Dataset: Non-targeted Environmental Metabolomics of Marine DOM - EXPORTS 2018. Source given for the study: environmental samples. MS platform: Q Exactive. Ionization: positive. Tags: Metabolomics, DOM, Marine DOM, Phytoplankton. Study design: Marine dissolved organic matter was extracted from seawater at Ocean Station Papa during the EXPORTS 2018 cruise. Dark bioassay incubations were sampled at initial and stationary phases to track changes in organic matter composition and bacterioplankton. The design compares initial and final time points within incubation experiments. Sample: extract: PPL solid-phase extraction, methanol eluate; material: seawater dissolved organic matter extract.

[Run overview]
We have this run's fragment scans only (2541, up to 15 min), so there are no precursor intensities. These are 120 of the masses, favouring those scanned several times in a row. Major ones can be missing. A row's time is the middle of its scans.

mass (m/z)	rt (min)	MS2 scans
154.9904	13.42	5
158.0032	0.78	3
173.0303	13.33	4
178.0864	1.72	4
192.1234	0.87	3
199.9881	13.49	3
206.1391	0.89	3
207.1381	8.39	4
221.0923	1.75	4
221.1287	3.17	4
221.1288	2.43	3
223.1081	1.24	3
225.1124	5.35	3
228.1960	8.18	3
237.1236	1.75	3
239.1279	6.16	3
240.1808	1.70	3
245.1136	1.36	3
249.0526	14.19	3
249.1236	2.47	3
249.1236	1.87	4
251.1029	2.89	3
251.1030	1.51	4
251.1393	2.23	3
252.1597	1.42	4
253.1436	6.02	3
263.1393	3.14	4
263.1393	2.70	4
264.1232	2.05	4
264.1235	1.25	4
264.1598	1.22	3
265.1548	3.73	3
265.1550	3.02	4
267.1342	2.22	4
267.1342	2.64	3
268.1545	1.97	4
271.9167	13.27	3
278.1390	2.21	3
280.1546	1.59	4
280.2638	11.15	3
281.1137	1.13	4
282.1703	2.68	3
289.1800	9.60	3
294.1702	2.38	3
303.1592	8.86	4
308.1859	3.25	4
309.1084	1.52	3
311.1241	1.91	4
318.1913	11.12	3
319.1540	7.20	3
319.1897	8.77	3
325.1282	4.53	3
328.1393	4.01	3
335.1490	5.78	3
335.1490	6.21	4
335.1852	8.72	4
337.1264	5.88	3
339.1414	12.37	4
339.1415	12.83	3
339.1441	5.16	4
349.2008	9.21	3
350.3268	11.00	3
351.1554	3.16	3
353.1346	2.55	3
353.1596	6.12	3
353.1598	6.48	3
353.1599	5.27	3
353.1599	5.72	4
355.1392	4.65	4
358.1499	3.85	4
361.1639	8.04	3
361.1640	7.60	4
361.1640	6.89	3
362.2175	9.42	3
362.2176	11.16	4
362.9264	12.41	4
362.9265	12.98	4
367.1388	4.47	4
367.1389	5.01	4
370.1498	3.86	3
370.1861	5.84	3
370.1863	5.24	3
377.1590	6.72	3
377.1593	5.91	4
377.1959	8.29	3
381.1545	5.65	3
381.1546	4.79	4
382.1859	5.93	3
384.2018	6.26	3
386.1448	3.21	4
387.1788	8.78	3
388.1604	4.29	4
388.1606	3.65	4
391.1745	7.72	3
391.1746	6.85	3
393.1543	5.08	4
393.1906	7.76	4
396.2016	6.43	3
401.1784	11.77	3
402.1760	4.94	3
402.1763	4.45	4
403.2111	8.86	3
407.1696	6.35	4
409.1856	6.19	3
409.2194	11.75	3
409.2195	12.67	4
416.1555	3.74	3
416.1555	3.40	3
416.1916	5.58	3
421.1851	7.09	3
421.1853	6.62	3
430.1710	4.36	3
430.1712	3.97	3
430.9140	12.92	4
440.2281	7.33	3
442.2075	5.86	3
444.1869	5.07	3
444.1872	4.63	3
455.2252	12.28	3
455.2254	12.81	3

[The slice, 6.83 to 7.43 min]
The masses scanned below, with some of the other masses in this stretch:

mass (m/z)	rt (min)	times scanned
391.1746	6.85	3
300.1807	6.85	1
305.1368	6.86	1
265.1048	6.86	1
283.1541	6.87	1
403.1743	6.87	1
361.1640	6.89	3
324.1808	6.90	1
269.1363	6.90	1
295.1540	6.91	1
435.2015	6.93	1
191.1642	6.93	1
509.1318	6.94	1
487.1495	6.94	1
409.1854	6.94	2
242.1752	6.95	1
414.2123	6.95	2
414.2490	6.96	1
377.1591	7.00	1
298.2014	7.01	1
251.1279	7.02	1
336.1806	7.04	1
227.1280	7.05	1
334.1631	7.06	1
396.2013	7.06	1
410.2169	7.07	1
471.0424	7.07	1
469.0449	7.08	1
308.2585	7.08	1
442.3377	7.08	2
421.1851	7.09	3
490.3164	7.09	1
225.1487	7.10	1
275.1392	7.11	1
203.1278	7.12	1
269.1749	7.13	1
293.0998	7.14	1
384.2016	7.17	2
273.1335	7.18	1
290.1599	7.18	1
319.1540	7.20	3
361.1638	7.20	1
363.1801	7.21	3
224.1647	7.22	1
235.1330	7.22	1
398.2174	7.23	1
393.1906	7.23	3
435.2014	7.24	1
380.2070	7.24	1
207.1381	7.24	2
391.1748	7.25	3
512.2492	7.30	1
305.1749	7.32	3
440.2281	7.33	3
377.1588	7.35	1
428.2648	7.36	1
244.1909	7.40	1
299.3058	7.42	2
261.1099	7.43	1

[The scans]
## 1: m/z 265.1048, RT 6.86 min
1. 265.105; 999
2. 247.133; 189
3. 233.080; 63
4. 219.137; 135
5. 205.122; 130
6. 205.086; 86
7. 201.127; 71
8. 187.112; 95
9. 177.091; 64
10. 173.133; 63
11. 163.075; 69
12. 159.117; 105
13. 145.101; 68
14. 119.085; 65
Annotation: C12H18NaO5+; most likely C12H18O5 as [M+Na]+. No structure assigned. (p = 0.86).
Peaks: 265.105 C12H18NaO5+ precursor; 205.086 C12H13O3+; 177.091 C11H13O2+; 163.075 C10H11O2+; 145.101 C11H13+; 119.085 C9H11+

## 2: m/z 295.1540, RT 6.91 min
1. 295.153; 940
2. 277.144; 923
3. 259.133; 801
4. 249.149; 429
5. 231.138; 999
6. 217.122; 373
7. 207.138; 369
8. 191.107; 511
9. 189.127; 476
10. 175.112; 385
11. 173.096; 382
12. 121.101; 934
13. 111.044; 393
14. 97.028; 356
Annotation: C16H23O5+; most likely C16H22O5 as [M+H]+. No structure assigned. (p = 0.95).
Peaks: 295.153 C16H23O5+ precursor; 277.144 C16H21O4+ (H2O lost); 259.133 C16H19O3+ (2 H2O lost); 249.149 C15H21O3+ (CH2O2 lost); 231.138 C15H19O2+ (CH2O2 + H2O lost); 217.122 C14H17O2+ (C2H6O3 lost); 207.138 C13H19O2+ (C3H4O3 lost); 191.107 C12H15O2+; 189.127 C13H17O+; 175.112 C12H15O+; 173.096 C12H13O+; 121.101 C9H13+; 111.044 C6H7O2+; 97.028 C5H5O2+

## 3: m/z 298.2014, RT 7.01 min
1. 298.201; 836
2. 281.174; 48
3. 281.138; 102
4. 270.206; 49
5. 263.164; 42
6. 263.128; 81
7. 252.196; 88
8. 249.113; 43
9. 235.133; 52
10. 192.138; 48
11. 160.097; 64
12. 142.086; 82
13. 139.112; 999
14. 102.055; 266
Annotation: Composition C16H28NO4+; not identified further. (p = 0.99).
Peaks: 298.201 C16H28NO4+ precursor; 281.174 C16H25O4+ (NH3 lost); 270.206 C15H28NO3+ (CO lost); 263.164 C16H23O3+ (H2O + NH3 lost); 252.196 C15H26NO2+ (CH2O2 lost); 235.133 C14H19O3+; 192.138 C12H18NO+; 160.097 C7H14NO3+; 142.086 C7H12NO2+; 139.112 C9H15O+; 102.055 C4H8NO2+

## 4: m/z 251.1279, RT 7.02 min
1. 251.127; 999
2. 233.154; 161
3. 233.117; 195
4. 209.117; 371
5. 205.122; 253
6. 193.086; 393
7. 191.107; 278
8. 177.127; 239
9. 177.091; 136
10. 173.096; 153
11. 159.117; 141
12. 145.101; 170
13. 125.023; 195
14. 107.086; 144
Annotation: Composition C14H19O4+; not identified further. (p = 1.00).
Peaks: 251.127 C14H19O4+ precursor; 233.117 C14H17O3+ (H2O lost); 209.117 C12H17O3+ (C2H2O lost); 205.122 C13H17O2+ (CH2O2 lost); 193.086 C11H13O3+ (C3H6O lost); 191.107 C12H15O2+ (C2H4O2 lost); 177.127 C12H17O+ (C2H2O3 lost); 177.091 C11H13O2+ (C3H6O2 lost); 173.096 C12H13O+ (C2H6O3 lost); 159.117 C12H15+ (C2H4O4 lost); 145.101 C11H13+; 125.023 C6H5O3+; 107.086 C8H11+

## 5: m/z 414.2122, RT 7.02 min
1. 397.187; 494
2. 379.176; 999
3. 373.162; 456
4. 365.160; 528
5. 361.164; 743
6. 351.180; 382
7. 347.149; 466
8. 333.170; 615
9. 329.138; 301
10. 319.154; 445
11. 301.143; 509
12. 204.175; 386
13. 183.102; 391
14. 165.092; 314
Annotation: Composition C20H32NO8+; not identified further. (p = 1.00).
Peaks: 379.176 C20H27O7+ (H2O + NH3 lost); 365.160 C19H25O7+; 361.164 C20H25O6+ (2 H2O + NH3 lost); 351.180 C19H27O6+ (CH5NO2 lost); 347.149 C19H23O6+; 333.170 C19H25O5+; 329.138 C19H21O5+; 319.154 C18H23O5+; 301.143 C18H21O4+; 204.175 C14H22N+; 183.102 C10H15O3+; 165.092 C10H13O2+

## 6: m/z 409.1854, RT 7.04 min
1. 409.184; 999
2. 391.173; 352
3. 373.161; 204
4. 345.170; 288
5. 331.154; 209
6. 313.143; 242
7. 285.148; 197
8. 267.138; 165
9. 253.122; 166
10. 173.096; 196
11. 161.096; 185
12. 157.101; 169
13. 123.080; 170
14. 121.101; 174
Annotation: C21H29O8+; most likely C21H28O8 as [M+H]+. No structure assigned. (p = 0.92).
Peaks: 409.184 C21H29O8+ precursor; 345.170 C20H25O5+ (CH2O2 + H2O lost); 331.154 C19H23O5+ (C2H6O3 lost); 313.143 C19H21O4+; 285.148 C18H21O3+; 267.138 C18H19O2+; 173.096 C12H13O+; 161.096 C11H13O+; 157.101 C12H13+; 121.101 C9H13+

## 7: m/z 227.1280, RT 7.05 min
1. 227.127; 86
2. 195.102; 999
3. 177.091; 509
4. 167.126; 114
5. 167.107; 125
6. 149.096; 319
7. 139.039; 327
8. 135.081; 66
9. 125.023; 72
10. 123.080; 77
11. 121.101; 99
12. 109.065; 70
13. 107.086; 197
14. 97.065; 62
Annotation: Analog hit: Methyl jasmonate | CCC=CCC1C(=O)CCC1CC(=O)OC | [M+H]+ | delta +1.9793 | +O -CH2. So [M+H]+ of C12H18O4. The scaffold is a hypothesis.
Peaks: 227.127 C12H19O4+ precursor; 195.102 C11H15O3+ (CH4O lost); 177.091 C11H13O2+; 167.107 C10H15O2+ (C2H4O2 lost); 149.096 C10H13O+ (C2H6O3 lost); 139.039 C7H7O3+ (C5H12O lost); 135.081 C9H11O+ (C3H8O3 lost); 121.101 C9H13+; 109.065 C7H9O+; 107.086 C8H11+; 97.065 C6H9O+

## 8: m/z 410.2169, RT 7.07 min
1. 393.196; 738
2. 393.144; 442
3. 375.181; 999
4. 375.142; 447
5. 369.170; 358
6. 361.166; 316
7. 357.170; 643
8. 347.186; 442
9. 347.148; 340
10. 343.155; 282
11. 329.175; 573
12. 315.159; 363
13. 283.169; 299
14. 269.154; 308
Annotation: C21H32NO7+; most likely C21H28O7 as [M+NH4]+. No structure assigned. (p = 0.94).
Peaks: 375.181 C21H27O6+ (H2O + NH3 lost); 357.170 C21H25O5+ (2 H2O + NH3 lost); 347.186 C20H27O5+ (CH5NO2 lost); 347.148 C19H23O6+; 343.155 C20H23O5+; 329.175 C20H25O4+; 315.159 C19H23O4+; 283.169 C19H23O2+; 269.154 C18H21O2+

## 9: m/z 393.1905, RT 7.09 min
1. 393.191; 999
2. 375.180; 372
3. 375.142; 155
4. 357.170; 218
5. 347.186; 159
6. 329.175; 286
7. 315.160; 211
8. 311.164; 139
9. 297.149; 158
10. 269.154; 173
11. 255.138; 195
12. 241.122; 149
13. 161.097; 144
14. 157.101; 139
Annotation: C21H29O7+; most likely C21H28O7 as [M+H]+. No structure assigned. (p = 0.83).
Peaks: 393.191 C21H29O7+ precursor; 375.180 C21H27O6+ (H2O lost); 357.170 C21H25O5+ (2 H2O lost); 347.186 C20H27O5+ (CH2O2 lost); 329.175 C20H25O4+ (CH2O2 + H2O lost); 315.160 C19H23O4+ (C2H6O3 lost); 311.164 C20H23O3+; 297.149 C19H21O3+; 269.154 C18H21O2+; 255.138 C17H19O2+; 241.122 C16H17O2+; 161.097 C11H13O+; 157.101 C12H13+

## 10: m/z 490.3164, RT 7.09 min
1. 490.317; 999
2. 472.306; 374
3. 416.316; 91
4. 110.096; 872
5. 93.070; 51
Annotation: Composition C28H44NO6+; not identified further. (p = 1.00).
Peaks: 490.317 C28H44NO6+ precursor; 472.306 C28H42NO5+ (H2O lost); 416.316 C26H42NO3+ (C2H2O3 lost); 110.096 C7H12N+; 93.070 C7H9+

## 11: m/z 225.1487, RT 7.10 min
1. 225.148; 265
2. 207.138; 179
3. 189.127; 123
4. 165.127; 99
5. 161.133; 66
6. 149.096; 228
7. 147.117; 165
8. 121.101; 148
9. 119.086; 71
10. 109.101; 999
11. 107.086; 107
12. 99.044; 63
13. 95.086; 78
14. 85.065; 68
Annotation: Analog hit: 7-methylidene-10-oxo-4-propan-2-ylundec-5-enoic acid | C=C(C=CC(CCC(=O)O)C(C)C)CCC(C)=O | [M+H]+ | delta -28.0313 | -C2H4. Likely C13H20O3, observed as [M+H]+. The scaffold is a hypothesis.
Peaks: 225.148 C13H21O3+ precursor; 207.138 C13H19O2+ (H2O lost); 189.127 C13H17O+ (2 H2O lost); 165.127 C11H17O+ (C2H4O2 lost); 161.133 C12H17+ (CH2O2 + H2O lost); 149.096 C10H13O+ (C3H8O2 lost); 147.117 C11H15+ (C2H6O3 lost); 121.101 C9H13+; 119.086 C9H11+; 109.101 C8H13+; 107.086 C8H11+; 99.044 C5H7O2+; 95.086 C7H11+; 85.065 C5H9O+

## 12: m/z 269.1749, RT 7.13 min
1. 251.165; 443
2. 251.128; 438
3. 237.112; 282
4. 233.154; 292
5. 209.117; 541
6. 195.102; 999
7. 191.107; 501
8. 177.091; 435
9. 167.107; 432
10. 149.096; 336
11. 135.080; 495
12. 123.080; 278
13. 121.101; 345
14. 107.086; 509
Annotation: C15H25O4+; most likely C15H24O4 as [M+H]+. No structure assigned. (p = 0.83).
Peaks: 251.165 C15H23O3+ (H2O lost); 233.154 C15H21O2+ (2 H2O lost); 209.117 C12H17O3+ (C3H8O lost); 195.102 C11H15O3+ (C4H10O lost); 191.107 C12H15O2+; 167.107 C10H15O2+; 149.096 C10H13O+; 135.080 C9H11O+; 121.101 C9H13+; 107.086 C8H11+

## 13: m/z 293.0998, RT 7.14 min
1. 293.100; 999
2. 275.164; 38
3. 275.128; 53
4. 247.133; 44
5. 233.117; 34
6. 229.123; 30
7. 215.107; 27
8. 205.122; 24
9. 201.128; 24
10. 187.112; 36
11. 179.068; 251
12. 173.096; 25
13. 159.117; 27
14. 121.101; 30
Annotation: Small ions: 121.101 C9H13+.

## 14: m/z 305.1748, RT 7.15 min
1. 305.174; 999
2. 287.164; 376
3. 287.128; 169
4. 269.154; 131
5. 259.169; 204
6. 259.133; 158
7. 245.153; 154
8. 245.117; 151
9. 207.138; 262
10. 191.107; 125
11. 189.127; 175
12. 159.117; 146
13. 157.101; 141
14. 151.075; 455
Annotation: Composition C18H25O4+; not identified further. (p = 1.00).
Peaks: 305.174 C18H25O4+ precursor; 287.164 C18H23O3+ (H2O lost); 269.154 C18H21O2+ (2 H2O lost); 259.169 C17H23O2+ (CH2O2 lost); 259.133 C16H19O3+ (C2H6O lost); 245.153 C16H21O2+ (C2H4O2 lost); 245.117 C15H17O3+ (C3H8O lost); 207.138 C13H19O2+ (C5H6O2 lost); 191.107 C12H15O2+; 189.127 C13H17O+; 159.117 C12H15+; 157.101 C12H13+; 151.075 C9H11O2+

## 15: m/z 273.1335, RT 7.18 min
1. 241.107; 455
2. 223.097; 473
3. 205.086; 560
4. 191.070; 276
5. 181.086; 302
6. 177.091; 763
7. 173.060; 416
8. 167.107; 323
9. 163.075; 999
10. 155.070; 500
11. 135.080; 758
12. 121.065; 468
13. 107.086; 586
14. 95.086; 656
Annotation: Composition C13H21O6+; not identified further. (p = 1.00).
Peaks: 241.107 C12H17O5+ (CH4O lost); 223.097 C12H15O4+; 205.086 C12H13O3+; 191.070 C11H11O3+; 181.086 C10H13O3+ (C3H8O3 lost); 177.091 C11H13O2+; 173.060 C11H9O2+; 167.107 C10H15O2+; 163.075 C10H11O2+; 155.070 C8H11O3+; 135.080 C9H11O+; 121.065 C8H9O+; 107.086 C8H11+; 95.086 C7H11+

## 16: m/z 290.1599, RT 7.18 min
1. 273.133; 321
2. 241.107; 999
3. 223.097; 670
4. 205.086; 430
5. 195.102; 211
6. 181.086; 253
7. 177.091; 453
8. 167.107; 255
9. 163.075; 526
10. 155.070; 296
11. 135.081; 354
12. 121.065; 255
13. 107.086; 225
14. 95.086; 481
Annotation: Composition C13H24NO6+; not identified further. (p = 1.00).
Peaks: 273.133 C13H21O6+ (NH3 lost); 241.107 C12H17O5+; 223.097 C12H15O4+; 205.086 C12H13O3+; 195.102 C11H15O3+; 181.086 C10H13O3+; 177.091 C11H13O2+; 167.107 C10H15O2+; 163.075 C10H11O2+; 155.070 C8H11O3+; 135.081 C9H11O+; 121.065 C8H9O+; 107.086 C8H11+; 95.086 C7H11+

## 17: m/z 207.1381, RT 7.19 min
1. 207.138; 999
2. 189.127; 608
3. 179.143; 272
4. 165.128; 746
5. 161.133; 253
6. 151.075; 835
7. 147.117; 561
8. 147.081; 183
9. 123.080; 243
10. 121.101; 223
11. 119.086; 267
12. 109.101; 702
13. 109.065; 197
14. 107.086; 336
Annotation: Composition C13H19O2+; not identified further. (p = 1.00).
Peaks: 207.138 C13H19O2+ precursor; 189.127 C13H17O+ (H2O lost); 179.143 C12H19O+ (CO lost); 165.128 C11H17O+ (C2H2O lost); 161.133 C12H17+ (CH2O2 lost); 151.075 C9H11O2+ (C4H8 lost); 147.117 C11H15+ (C2H4O2 lost); 147.081 C10H11O+ (C3H8O lost); 121.101 C9H13+ (C4H6O2 lost); 119.086 C9H11+ (C4H8O2 lost); 109.101 C8H13+ (C5H6O2 lost); 109.065 C7H9O+ (C6H10O lost); 107.086 C8H11+

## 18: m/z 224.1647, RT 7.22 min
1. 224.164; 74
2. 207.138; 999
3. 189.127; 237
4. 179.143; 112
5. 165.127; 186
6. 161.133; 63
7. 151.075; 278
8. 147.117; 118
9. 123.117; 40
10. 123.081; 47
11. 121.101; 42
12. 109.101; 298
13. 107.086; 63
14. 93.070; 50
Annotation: Composition C13H22NO2+; not identified further. (p = 0.99).
Peaks: 224.164 C13H22NO2+ precursor; 207.138 C13H19O2+ (NH3 lost); 189.127 C13H17O+ (H2O + NH3 lost); 179.143 C12H19O+ (CH3NO lost); 165.127 C11H17O+ (C2H5NO lost); 161.133 C12H17+ (CH5NO2 lost); 151.075 C9H11O2+ (C4H11N lost); 147.117 C11H15+ (C2H7NO2 lost); 123.117 C9H15+; 121.101 C9H13+; 109.101 C8H13+; 107.086 C8H11+; 93.070 C7H9+

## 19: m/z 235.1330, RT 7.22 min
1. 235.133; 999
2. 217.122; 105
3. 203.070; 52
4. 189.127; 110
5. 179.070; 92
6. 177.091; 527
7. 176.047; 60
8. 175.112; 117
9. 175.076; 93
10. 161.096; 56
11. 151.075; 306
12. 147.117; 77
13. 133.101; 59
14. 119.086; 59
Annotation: C14H19O3+; most likely C14H18O3 as [M+H]+. No structure assigned. (p = 0.76).
Peaks: 235.133 C14H19O3+ precursor; 217.122 C14H17O2+ (H2O lost); 189.127 C13H17O+ (CH2O2 lost); 179.070 C10H11O3+ (C4H8 lost); 177.091 C11H13O2+ (C3H6O lost); 175.112 C12H15O+ (C2H4O2 lost); 175.076 C11H11O2+ (C3H8O lost); 161.096 C11H13O+ (C3H6O2 lost); 151.075 C9H11O2+ (C5H8O lost); 147.117 C11H15+ (C3H4O3 lost); 133.101 C10H13+; 119.086 C9H11+

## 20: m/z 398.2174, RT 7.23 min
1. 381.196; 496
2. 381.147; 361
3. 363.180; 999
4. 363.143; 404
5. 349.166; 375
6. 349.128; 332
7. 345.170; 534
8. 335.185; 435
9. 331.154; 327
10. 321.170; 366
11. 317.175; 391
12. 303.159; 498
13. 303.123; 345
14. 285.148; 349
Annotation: C20H32NO7+; most likely C20H28O7 as [M+NH4]+. No structure assigned. (p = 0.96).
Peaks: 363.180 C20H27O6+ (H2O + NH3 lost); 349.166 C19H25O6+; 345.170 C20H25O5+ (2 H2O + NH3 lost); 335.185 C19H27O5+ (CH5NO2 lost); 331.154 C19H23O5+; 321.170 C18H25O5+ (C2H7NO2 lost); 317.175 C19H25O4+; 303.159 C18H23O4+; 303.123 C17H19O5+; 285.148 C18H21O3+

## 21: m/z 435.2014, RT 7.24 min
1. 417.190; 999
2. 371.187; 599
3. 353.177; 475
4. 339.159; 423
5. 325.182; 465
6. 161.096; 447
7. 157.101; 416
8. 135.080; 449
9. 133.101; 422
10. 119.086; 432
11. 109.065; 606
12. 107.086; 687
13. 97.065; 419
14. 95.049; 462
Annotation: C23H31O8+; most likely C23H30O8 as [M+H]+. No structure assigned. (p = 0.83).
Peaks: 417.190 C23H29O7+ (H2O lost); 339.159 C21H23O4+; 161.096 C11H13O+; 157.101 C12H13+; 135.080 C9H11O+; 133.101 C10H13+; 119.086 C9H11+; 109.065 C7H9O+; 107.086 C8H11+; 97.065 C6H9O+; 95.049 C6H7O+

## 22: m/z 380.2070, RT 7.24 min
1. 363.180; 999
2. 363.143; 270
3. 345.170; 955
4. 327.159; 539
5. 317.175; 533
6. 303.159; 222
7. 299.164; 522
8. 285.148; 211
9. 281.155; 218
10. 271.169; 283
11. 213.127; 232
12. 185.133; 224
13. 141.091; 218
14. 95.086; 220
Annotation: C20H30NO6+; most likely C20H26O6 as [M+NH4]+. No structure assigned. (p = 0.95).
Peaks: 363.180 C20H27O6+ (NH3 lost); 345.170 C20H25O5+ (H2O + NH3 lost); 327.159 C20H23O4+ (2 H2O + NH3 lost); 317.175 C19H25O4+ (CH5NO2 lost); 303.159 C18H23O4+ (C2H7NO2 lost); 299.164 C19H23O3+; 285.148 C18H21O3+; 271.169 C18H23O2+; 213.127 C15H17O+; 185.133 C14H17+; 141.091 C8H13O2+; 95.086 C7H11+

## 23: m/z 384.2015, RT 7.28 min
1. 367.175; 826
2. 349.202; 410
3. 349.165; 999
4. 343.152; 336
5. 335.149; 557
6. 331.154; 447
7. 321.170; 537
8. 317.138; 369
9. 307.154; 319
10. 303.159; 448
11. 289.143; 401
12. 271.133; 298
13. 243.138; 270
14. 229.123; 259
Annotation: C19H30NO7+; most likely C19H26O7 as [M+NH4]+. No structure assigned. (p = 0.98).
Peaks: 367.175 C19H27O7+ (NH3 lost); 349.165 C19H25O6+ (H2O + NH3 lost); 335.149 C18H23O6+; 331.154 C19H23O5+ (2 H2O + NH3 lost); 321.170 C18H25O5+ (CH5NO2 lost); 317.138 C18H21O5+; 307.154 C17H23O5+ (C2H7NO2 lost); 303.159 C18H23O4+; 289.143 C17H21O4+; 271.133 C17H19O3+; 243.138 C16H19O2+

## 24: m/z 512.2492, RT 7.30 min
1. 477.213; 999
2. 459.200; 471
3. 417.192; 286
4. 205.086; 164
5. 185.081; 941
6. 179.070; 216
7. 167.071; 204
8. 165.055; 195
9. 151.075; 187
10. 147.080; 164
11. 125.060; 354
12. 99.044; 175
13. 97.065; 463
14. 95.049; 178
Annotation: Tentative composition C25H38NO10+. (p = 0.85).
Peaks: 477.213 C25H33O9+ (H2O + NH3 lost); 459.200 C25H31O8+ (2 H2O + NH3 lost); 417.192 C23H29O7+; 205.086 C12H13O3+; 185.081 C9H13O4+; 179.070 C10H11O3+; 167.071 C9H11O3+; 165.055 C9H9O3+; 151.075 C9H11O2+; 147.080 C10H11O+; 125.060 C7H9O2+; 99.044 C5H7O2+; 97.065 C6H9O+; 95.049 C6H7O+

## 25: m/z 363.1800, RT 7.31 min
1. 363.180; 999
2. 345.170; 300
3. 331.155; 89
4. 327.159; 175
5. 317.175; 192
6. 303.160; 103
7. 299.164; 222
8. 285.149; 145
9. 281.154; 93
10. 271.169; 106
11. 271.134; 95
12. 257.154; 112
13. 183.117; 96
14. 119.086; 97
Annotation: Composition C20H27O6+; not identified further. (p = 1.00).
Peaks: 363.180 C20H27O6+ precursor; 345.170 C20H25O5+ (H2O lost); 327.159 C20H23O4+ (2 H2O lost); 317.175 C19H25O4+ (CH2O2 lost); 303.160 C18H23O4+ (C2H4O2 lost); 299.164 C19H23O3+ (CH2O2 + H2O lost); 285.149 C18H21O3+ (C2H6O3 lost); 281.154 C19H21O2+; 271.169 C18H23O2+ (C2H4O4 lost); 271.134 C17H19O3+ (C3H8O3 lost); 257.154 C17H21O2+; 183.117 C14H15+; 119.086 C9H11+

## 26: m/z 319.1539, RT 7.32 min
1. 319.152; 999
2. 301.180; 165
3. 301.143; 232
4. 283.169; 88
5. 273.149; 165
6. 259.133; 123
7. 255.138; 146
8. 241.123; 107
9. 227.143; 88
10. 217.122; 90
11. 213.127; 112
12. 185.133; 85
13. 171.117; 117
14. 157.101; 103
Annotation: Composition C18H23O5+; not identified further. (p = 1.00).
Peaks: 319.152 C18H23O5+ precursor; 301.143 C18H21O4+ (H2O lost); 273.149 C17H21O3+ (CH2O2 lost); 259.133 C16H19O3+ (C2H4O2 lost); 255.138 C17H19O2+ (CH2O2 + H2O lost); 241.123 C16H17O2+ (C2H6O3 lost); 227.143 C16H19O+ (C2H4O4 lost); 217.122 C14H17O2+; 213.127 C15H17O+; 185.133 C14H17+; 171.117 C13H15+; 157.101 C12H13+

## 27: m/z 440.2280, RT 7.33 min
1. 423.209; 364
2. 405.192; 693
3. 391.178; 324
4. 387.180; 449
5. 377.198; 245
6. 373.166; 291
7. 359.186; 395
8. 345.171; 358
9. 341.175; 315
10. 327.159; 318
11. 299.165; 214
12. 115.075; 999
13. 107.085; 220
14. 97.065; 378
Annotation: C22H34NO8+; most likely C22H30O8 as [M+NH4]+. No structure assigned. (p = 0.97).
Peaks: 405.192 C22H29O7+ (H2O + NH3 lost); 387.180 C22H27O6+ (2 H2O + NH3 lost); 373.166 C21H25O6+; 359.186 C21H27O5+; 345.171 C20H25O5+; 341.175 C21H25O4+; 327.159 C20H23O4+; 299.165 C19H23O3+; 115.075 C6H11O2+; 107.085 C8H11+; 97.065 C6H9O+

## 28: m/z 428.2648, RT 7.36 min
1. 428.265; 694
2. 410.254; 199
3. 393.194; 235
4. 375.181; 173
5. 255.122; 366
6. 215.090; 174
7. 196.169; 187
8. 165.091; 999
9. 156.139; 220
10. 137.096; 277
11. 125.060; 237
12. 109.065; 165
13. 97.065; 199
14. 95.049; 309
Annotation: Tentative composition C22H38NO7+. (p = 0.76).
Peaks: 428.265 C22H38NO7+ precursor; 410.254 C22H36NO6+ (H2O lost); 196.169 C12H22NO+; 165.091 C10H13O2+; 156.139 C9H18NO+; 137.096 C9H13O+; 125.060 C7H9O2+; 109.065 C7H9O+; 97.065 C6H9O+; 95.049 C6H7O+

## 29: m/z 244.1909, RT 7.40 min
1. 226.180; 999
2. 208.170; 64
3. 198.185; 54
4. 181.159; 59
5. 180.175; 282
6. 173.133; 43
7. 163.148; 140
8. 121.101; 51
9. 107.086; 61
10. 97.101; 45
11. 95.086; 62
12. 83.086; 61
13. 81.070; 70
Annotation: C13H26NO3+; most likely C13H25NO3 as [M+H]+. No structure assigned. (p = 0.99).
Possible structures for C13H25NO3 [M+H]+ (probability): 0.21 13-amino-13-oxotridecanoic acid, NC(=O)CCCCCCCCCCCC(=O)O (in silico); 0.79 other
Peaks: 226.180 C13H24NO2+ (H2O lost); 208.170 C13H22NO+ (2 H2O lost); 198.185 C12H24NO+ (CH2O2 lost); 181.159 C12H21O+ (CH5NO2 lost); 180.175 C12H22N+ (CH2O2 + H2O lost); 173.133 C13H17+; 163.148 C12H19+; 121.101 C9H13+; 107.086 C8H11+; 97.101 C7H13+; 95.086 C7H11+; 83.086 C6H11+; 81.070 C6H9+

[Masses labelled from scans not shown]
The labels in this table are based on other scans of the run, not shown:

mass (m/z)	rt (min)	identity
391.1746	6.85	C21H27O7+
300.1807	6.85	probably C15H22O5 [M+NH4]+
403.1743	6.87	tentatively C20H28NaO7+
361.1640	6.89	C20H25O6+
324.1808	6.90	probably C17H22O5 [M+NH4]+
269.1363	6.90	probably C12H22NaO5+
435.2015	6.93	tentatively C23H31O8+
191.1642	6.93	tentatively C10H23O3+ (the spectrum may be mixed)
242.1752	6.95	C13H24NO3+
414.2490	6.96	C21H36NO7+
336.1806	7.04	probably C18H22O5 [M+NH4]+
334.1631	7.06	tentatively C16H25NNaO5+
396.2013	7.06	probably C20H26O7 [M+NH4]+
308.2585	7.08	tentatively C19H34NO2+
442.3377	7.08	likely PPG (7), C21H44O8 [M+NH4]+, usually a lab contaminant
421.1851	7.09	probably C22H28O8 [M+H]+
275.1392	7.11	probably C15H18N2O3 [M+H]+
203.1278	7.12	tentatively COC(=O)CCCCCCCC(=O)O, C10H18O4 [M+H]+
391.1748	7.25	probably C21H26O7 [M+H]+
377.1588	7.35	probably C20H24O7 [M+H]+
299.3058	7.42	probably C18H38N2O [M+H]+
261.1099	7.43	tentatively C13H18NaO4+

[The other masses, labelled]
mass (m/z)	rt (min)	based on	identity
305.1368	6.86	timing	probably [M+Na]+ of the molecule that gives 300.1807 (C15H22O5)
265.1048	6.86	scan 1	probably C12H18O5 [M+Na]+
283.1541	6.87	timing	probably [M+H]+ of the molecule that gives 300.1807 (C15H22O5)
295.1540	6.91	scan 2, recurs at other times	probably C16H22O5 [M+H]+ (perhaps background, or a peak's tail)
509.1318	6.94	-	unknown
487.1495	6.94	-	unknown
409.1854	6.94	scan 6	probably C21H28O8 [M+H]+
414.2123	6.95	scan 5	C20H32NO8+
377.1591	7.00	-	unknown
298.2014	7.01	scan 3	C16H28NO4+
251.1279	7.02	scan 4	C14H19O4+
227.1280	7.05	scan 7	probably C12H18O4 [M+H]+
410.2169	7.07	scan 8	probably C21H28O7 [M+NH4]+
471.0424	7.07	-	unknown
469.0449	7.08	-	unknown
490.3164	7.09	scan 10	C28H44NO6+
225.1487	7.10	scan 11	probably C13H20O3 [M+H]+
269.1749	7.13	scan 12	probably C15H24O4 [M+H]+
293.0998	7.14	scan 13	unknown
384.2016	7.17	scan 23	probably C19H26O7 [M+NH4]+
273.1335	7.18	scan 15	C13H21O6+
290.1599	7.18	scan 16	C13H24NO6+
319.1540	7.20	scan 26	C18H23O5+
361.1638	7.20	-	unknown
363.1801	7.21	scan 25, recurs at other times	C20H27O6+ (perhaps background, or a peak's tail)
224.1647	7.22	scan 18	C13H22NO2+
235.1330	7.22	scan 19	probably C14H18O3 [M+H]+
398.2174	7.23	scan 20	probably C20H28O7 [M+NH4]+
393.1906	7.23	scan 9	probably C21H28O7 [M+H]+
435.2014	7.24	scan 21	probably C23H30O8 [M+H]+
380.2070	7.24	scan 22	probably C20H26O6 [M+NH4]+
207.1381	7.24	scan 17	C13H19O2+
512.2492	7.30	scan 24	tentatively C25H38NO10+
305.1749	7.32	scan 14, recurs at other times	C18H25O4+ (perhaps background, or a peak's tail)
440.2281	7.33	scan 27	probably C22H30O8 [M+NH4]+
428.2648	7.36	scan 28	tentatively C22H38NO7+
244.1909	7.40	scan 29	probably C13H25NO3 [M+H]+

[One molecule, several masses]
- At 6.85 min, 3 masses probably come from one molecule, C15H22O5: 300.1807 [M+NH4]+, 283.1541 [M+H]+ and 305.1368 [M+Na]+.